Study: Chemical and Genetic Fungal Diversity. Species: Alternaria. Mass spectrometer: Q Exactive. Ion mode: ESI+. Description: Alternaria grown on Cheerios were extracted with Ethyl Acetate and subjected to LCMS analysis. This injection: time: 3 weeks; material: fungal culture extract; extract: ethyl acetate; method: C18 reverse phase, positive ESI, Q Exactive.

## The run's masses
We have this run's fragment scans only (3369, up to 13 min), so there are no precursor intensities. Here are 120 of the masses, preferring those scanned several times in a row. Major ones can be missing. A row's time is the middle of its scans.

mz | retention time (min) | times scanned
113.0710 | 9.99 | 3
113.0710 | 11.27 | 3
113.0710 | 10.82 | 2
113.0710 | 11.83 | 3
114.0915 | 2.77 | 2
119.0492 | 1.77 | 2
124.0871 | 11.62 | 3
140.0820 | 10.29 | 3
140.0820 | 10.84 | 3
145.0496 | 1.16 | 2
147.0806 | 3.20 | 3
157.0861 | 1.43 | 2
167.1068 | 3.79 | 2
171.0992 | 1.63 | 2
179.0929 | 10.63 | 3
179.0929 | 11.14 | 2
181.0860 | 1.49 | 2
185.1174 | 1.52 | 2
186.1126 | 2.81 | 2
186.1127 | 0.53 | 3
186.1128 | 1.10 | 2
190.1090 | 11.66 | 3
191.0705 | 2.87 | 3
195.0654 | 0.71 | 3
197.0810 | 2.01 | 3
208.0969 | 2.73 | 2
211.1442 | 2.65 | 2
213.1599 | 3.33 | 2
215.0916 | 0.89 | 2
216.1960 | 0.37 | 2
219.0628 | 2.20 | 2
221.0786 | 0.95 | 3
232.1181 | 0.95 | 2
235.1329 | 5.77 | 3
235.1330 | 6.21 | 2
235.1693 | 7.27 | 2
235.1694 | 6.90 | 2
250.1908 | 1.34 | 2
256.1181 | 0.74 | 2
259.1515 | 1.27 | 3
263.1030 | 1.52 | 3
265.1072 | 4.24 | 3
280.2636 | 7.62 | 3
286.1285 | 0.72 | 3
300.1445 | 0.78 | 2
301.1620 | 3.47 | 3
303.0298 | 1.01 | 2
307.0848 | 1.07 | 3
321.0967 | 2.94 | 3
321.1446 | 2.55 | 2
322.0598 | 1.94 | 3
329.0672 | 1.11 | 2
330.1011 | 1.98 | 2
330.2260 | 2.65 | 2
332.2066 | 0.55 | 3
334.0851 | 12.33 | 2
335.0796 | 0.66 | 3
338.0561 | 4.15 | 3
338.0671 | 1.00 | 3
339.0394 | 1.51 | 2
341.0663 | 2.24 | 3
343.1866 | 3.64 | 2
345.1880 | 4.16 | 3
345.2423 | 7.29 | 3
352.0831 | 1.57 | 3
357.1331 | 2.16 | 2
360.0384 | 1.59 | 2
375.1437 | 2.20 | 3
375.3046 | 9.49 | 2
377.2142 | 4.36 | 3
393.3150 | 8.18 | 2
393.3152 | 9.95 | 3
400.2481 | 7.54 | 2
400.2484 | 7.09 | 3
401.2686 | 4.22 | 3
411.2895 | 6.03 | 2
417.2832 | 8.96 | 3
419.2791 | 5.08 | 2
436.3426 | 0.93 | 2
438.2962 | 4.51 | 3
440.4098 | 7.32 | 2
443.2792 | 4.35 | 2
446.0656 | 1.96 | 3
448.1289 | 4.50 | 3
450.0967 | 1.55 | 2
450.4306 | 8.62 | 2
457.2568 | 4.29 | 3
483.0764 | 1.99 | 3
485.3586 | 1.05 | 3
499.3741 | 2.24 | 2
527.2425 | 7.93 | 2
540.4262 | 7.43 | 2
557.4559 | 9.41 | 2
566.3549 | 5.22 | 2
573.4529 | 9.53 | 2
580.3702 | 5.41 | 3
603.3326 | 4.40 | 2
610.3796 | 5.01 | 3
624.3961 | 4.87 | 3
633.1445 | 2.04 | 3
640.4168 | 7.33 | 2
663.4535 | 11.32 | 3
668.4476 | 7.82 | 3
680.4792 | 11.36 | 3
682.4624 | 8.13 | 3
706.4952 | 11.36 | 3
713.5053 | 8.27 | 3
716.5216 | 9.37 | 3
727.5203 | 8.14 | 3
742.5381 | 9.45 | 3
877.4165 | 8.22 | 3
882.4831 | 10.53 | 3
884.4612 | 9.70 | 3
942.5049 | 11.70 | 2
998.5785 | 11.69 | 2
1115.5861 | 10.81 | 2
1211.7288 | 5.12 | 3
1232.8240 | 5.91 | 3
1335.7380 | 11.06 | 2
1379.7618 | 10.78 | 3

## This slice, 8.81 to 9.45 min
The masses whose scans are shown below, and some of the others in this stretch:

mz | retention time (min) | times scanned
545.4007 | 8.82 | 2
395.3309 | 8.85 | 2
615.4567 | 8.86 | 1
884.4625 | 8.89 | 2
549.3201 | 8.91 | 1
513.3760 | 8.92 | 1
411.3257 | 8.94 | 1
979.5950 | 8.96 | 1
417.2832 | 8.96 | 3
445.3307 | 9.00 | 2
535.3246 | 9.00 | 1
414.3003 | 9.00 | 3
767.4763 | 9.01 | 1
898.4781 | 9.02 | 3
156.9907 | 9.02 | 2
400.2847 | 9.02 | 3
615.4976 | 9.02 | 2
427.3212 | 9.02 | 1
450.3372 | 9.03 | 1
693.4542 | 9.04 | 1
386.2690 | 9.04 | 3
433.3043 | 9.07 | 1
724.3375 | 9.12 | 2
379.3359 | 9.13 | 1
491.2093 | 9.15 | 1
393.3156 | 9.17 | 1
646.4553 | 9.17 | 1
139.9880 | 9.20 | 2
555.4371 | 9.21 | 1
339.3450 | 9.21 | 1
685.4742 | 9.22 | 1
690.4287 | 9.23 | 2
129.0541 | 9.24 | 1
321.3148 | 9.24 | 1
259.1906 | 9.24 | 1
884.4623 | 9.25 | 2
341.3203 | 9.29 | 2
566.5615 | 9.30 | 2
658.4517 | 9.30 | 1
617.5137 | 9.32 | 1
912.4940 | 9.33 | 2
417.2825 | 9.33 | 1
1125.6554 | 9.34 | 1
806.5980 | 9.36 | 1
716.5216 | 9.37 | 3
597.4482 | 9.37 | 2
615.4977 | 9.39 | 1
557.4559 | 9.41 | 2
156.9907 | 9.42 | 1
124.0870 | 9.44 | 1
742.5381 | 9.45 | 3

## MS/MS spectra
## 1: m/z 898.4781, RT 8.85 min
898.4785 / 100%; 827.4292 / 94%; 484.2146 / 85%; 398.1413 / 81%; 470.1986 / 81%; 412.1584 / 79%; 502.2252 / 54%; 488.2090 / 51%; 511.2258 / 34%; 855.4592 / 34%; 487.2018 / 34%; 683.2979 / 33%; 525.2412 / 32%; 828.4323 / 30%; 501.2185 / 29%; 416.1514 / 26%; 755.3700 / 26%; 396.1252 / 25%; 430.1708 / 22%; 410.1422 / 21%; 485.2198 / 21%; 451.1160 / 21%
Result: Unknown.

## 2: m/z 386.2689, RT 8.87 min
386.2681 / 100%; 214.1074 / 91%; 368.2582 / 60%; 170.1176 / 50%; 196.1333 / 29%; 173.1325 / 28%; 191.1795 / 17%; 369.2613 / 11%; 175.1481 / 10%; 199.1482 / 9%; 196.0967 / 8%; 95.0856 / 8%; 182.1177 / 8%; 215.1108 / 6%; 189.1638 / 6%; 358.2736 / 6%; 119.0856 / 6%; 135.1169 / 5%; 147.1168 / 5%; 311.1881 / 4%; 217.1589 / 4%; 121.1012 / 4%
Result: C24H36NO3+; most likely C24H35NO3 as [M+H]+. No structure assigned.

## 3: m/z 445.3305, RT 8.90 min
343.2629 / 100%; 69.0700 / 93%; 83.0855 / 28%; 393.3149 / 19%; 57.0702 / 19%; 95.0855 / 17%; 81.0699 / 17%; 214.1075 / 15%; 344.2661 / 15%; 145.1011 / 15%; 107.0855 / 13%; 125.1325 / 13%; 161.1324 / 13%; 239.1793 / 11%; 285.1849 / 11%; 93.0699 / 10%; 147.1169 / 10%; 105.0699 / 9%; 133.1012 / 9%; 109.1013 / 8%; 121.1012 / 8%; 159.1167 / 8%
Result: C28H45O4+; most likely C28H44O4 as [M+H]+. No structure assigned.

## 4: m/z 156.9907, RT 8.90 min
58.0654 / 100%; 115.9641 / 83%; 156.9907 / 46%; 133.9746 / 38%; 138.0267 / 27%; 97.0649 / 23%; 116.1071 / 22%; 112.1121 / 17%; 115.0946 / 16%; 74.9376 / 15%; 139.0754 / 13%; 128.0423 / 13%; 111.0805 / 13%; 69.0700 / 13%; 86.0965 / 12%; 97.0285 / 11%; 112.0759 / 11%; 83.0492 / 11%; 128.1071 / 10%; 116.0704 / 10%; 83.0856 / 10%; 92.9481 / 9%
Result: No confident match or formula.

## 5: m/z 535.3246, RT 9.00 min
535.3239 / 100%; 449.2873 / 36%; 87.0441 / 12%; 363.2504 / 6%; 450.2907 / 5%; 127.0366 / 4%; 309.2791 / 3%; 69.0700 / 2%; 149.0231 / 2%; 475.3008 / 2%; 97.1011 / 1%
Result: Low-mass fragments fit 87.0441 C4H7O2+, 69.0700 C5H9+.

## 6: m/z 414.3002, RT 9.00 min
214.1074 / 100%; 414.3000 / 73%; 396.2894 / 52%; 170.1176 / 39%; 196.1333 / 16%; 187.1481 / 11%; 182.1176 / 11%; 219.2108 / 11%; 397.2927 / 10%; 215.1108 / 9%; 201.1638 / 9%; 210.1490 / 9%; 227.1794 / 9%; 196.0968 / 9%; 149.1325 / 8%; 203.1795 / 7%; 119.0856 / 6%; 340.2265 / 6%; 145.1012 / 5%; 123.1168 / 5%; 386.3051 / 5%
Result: C26H40NO3+; most likely C26H39NO3 as [M+H]+. No structure assigned.
Chance of each structure for C26H39NO3 [M+H]+:
CC=C(C)C1C=CC2CC(C)CC(C)C2C1C(O)=C1C(=O)C(C(C)CC)N(C)C1=O (28%)
Trichobotrysin E, CC=C(C)C1C(C)=CC2CCCC(C)C2C1C(O)=C1C(=O)C(C(C)CC)N(C)C1=O (17%)
other (55%)

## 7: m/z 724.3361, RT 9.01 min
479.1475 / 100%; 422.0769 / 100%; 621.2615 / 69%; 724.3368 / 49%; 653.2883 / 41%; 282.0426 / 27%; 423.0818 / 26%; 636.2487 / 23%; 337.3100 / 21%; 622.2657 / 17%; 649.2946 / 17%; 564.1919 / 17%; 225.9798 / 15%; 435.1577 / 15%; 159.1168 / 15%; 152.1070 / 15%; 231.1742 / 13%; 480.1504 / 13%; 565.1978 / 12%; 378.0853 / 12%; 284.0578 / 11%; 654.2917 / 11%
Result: Low-mass fragments fit 159.1168 C12H15+, 152.1070 C9H14NO+.

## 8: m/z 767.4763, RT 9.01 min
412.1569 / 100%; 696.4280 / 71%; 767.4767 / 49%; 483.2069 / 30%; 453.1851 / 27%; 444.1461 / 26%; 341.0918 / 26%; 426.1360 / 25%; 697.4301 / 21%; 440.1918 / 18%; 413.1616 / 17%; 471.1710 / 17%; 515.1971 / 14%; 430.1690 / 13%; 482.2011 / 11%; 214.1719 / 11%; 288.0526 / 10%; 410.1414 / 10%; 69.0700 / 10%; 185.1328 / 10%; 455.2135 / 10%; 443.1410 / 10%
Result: Low-mass fragments fit 69.0700 C5H9+.

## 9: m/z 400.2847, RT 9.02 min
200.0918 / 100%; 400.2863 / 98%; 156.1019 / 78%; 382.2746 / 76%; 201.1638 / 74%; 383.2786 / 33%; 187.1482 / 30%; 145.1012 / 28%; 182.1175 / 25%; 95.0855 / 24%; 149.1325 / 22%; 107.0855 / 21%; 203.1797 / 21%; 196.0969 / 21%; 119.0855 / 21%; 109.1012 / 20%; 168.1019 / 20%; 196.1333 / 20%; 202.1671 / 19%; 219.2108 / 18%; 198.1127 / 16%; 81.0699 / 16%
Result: C25H38NO3+; most likely C25H37NO3 as [M+H]+. No structure assigned.
Chance of each structure for C25H37NO3 [M+H]+:
CC=C(C)C1C(C)=CC2CCCC(C)C2C1C(=O)C1=C(O)C(C(C)C)N(C)C1=O (42%)
CC=C(C)C1C(C)=CC2CCCC(C)C2C1C(O)=C1C(=O)NC(C(C)CC)C1=O (in silico) (4%)
other (54%)

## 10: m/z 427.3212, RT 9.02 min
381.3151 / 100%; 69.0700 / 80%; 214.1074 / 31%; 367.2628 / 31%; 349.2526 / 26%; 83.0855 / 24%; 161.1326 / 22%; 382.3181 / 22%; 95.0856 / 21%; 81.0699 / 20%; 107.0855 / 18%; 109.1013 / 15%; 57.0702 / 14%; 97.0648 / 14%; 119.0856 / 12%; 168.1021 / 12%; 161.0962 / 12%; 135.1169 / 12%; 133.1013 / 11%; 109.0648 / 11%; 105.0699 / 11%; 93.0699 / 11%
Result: C28H43O3+; most likely C28H42O3 as [M+H]+. No structure assigned. Class: Steroids and steroid derivatives.

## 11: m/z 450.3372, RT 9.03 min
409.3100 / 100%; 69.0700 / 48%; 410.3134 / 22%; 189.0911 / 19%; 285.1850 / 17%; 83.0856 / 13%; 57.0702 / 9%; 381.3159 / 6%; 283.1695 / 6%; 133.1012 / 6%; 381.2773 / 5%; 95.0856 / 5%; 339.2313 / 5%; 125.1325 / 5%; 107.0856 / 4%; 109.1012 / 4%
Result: Tentative composition C30H44NO2+. This ion alone may not settle the call.

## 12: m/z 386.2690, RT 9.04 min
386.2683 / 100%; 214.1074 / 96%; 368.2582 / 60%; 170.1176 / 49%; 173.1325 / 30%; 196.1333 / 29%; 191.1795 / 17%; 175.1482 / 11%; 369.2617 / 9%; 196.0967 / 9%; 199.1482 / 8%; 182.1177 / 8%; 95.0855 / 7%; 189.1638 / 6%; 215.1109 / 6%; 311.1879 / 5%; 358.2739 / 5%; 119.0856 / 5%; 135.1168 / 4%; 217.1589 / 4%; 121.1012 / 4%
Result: C24H36NO3+; most likely C24H35NO3 as [M+H]+. No structure assigned.

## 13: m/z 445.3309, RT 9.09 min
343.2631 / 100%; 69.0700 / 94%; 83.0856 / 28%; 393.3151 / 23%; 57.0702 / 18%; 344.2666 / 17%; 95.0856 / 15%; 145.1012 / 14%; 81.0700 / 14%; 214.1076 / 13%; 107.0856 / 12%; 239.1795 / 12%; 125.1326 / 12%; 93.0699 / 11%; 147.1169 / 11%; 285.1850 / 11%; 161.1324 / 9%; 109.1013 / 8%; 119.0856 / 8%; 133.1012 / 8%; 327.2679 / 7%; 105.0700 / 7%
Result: C28H45O4+; most likely C28H44O4 as [M+H]+. No structure assigned.

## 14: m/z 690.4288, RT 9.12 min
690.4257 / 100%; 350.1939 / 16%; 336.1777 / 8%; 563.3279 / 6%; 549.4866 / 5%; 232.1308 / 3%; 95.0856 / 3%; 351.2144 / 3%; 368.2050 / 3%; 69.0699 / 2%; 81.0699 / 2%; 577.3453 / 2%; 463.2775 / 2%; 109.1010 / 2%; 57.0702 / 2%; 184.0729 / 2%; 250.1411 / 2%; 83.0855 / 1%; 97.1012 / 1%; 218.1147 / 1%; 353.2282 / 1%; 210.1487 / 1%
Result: Low-mass fragments fit 109.1010 C8H13+, 95.0856 C7H11+, 81.0699 C6H9+, 69.0699 C5H9+, 57.0702 C4H9+.

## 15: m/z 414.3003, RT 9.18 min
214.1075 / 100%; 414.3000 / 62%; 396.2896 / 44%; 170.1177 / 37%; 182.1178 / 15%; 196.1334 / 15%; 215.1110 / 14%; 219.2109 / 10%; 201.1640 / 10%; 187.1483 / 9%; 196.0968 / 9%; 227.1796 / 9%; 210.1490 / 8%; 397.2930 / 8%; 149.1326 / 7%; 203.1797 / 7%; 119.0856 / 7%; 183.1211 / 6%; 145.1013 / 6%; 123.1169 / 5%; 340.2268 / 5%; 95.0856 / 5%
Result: C26H40NO3+; most likely C26H39NO3 as [M+H]+. No structure assigned.
Chance of each structure for C26H39NO3 [M+H]+:
CC=C(C)C1C=CC2CC(C)CC(C)C2C1C(O)=C1C(=O)C(C(C)CC)N(C)C1=O (28%)
Trichobotrysin E, CC=C(C)C1C(C)=CC2CCCC(C)C2C1C(O)=C1C(=O)C(C(C)CC)N(C)C1=O (17%)
other (55%)

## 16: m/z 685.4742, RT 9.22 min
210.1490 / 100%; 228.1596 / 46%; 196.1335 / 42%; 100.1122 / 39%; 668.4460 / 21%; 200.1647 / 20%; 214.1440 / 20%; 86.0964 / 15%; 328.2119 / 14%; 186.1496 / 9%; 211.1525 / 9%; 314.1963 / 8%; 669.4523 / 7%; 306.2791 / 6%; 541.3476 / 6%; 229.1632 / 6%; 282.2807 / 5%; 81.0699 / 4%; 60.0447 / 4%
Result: C35H65N4O9+; most likely C35H61N3O9 as [M+NH4]+. No structure assigned.
Chance of each structure for C35H61N3O9 [M+NH4]+:
Enniatin A1, CCC(C)C1C(=O)OC(C(C)C)C(=O)N(C)C(C(C)CC)C(=O)OC(C(C)C)C(=O)N(C)C(C(C)C)C(=O)OC(C(C)C)C(=O)N1C (10%)
CCC(C)C1C(=O)OC(C(C)C)C(=O)N(C)C(CC(C)C)C(=O)OC(C(C)C)C(=O)N(C)C(C(C)C)C(=O)OC(C(C)C)C(=O)N1C (3%)
other (87%)

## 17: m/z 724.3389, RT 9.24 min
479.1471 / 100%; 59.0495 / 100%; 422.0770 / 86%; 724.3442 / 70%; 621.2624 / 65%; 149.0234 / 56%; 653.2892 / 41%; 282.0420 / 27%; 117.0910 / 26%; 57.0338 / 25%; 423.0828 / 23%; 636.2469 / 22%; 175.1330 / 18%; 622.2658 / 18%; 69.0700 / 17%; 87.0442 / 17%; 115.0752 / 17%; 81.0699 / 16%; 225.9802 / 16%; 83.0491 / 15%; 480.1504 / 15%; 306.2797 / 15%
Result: Low-mass fragments fit 117.0910 C6H13O2+, 87.0442 C4H7O2+, 69.0700 C5H9+, 59.0495 C3H7O+, 57.0338 C3H5O+.

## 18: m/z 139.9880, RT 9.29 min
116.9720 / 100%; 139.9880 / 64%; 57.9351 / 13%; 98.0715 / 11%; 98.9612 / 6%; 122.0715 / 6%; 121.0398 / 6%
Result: Likely inorganic or metal-containing ion. A better scan would help confirm this.

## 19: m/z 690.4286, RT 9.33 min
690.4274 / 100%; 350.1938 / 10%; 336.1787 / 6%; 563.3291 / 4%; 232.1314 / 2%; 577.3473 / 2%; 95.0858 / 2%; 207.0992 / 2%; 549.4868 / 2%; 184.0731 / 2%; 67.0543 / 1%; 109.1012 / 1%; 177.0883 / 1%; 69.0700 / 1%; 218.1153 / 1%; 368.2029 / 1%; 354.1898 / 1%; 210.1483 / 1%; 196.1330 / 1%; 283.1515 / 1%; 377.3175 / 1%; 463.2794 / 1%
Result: C35H61N3NaO9+; most likely C35H61N3O9 as [M+Na]+. No structure assigned. Class: Peptidomimetics.
Chance of each structure for C35H61N3O9 [M+Na]+:
CCC(C)C1C(=O)OC(C(C)C)C(=O)N(C)C(CC(C)C)C(=O)OC(C(C)C)C(=O)N(C)C(C(C)C)C(=O)OC(C(C)C)C(=O)N1C (16%)
Enniatin A1, CCC(C)C1C(=O)OC(C(C)C)C(=O)N(C)C(C(C)CC)C(=O)OC(C(C)C)C(=O)N(C)C(C(C)C)C(=O)OC(C(C)C)C(=O)N1C (14%)
CCC(C)C1OC(=O)C(C(C)C)N(C)C(=O)C(C(C)C)OC(=O)C(CC(C)C)N(C)C(=O)C(C(C)C)OC(=O)C(C(C)C)N(C)C1=O (8%)
Enniatin E, CCC(C)C1C(=O)OC(C(C)C)C(=O)N(C)C(C(C)C)C(=O)OC(C(C)C)C(=O)N(C)C(CC(C)C)C(=O)OC(C(C)C)C(=O)N1C (5%)
other (57%)

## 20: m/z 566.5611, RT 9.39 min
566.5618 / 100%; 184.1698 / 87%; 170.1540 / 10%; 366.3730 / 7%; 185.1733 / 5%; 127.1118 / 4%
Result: C35H72N3O2+; most likely C35H71N3O2 as [M+H]+. No structure assigned. Class: Fatty Acyls.
Chance of each structure for C35H71N3O2 [M+H]+:
CCCCCCCCCCCCCCCCCCCC(=O)NCCCCNCCCNC(=O)CCCCCCC (in silico) (14%)
other (86%)

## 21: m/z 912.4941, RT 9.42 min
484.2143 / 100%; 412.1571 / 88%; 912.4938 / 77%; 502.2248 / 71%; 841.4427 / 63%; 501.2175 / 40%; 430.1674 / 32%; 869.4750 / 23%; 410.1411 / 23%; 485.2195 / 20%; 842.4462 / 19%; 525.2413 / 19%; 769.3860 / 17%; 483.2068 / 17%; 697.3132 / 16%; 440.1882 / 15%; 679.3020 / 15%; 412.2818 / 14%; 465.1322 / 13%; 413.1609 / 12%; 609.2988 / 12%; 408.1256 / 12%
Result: No confident match or formula.

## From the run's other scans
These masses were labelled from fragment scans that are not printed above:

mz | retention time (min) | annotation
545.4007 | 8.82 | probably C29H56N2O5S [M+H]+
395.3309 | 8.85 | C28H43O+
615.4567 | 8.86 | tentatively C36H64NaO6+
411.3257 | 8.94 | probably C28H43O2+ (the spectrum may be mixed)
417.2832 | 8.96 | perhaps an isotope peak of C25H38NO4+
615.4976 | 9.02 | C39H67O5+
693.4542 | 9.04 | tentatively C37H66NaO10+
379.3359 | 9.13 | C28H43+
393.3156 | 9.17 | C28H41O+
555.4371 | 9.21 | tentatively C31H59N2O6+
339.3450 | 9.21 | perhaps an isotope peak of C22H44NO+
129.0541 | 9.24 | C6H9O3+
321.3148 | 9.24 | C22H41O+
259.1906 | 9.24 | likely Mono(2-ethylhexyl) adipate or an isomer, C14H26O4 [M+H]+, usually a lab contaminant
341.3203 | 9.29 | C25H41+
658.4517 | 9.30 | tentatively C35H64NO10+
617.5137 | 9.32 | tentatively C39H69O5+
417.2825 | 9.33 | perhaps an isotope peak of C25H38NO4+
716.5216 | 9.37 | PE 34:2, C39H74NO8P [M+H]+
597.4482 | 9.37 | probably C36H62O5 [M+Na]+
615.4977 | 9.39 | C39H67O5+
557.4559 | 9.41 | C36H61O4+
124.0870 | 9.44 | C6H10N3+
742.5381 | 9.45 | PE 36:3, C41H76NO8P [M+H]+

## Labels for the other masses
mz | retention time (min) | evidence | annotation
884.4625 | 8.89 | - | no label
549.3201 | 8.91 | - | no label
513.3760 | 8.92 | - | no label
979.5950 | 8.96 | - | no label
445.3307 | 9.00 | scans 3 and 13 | probably C28H44O4 [M+H]+
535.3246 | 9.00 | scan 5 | no label
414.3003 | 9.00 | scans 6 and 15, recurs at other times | probably C26H39NO3 [M+H]+ (perhaps background, or a peak's tail)
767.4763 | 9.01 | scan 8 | no label
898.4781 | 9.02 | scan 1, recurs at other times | no label (perhaps background, or a peak's tail)
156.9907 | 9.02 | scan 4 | no label
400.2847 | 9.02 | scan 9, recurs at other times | probably C25H37NO3 [M+H]+ (perhaps background, or a peak's tail)
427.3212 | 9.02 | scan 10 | probably C28H42O3 [M+H]+
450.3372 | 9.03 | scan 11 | tentatively C30H44NO2+
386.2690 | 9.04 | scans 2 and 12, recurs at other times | probably C24H35NO3 [M+H]+ (perhaps background, or a peak's tail)
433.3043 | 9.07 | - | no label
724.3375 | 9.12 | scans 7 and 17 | no label
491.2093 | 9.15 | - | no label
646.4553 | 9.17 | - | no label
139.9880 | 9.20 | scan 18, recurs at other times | probably an inorganic or metal-containing ion (perhaps background, or a peak's tail)
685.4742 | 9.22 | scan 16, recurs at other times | probably C35H61N3O9 [M+NH4]+ (perhaps background, or a peak's tail)
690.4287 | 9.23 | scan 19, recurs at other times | probably C35H61N3O9 [M+Na]+ (perhaps background, or a peak's tail)
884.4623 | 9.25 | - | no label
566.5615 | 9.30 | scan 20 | probably C35H71N3O2 [M+H]+
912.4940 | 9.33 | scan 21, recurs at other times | no label (perhaps background, or a peak's tail)
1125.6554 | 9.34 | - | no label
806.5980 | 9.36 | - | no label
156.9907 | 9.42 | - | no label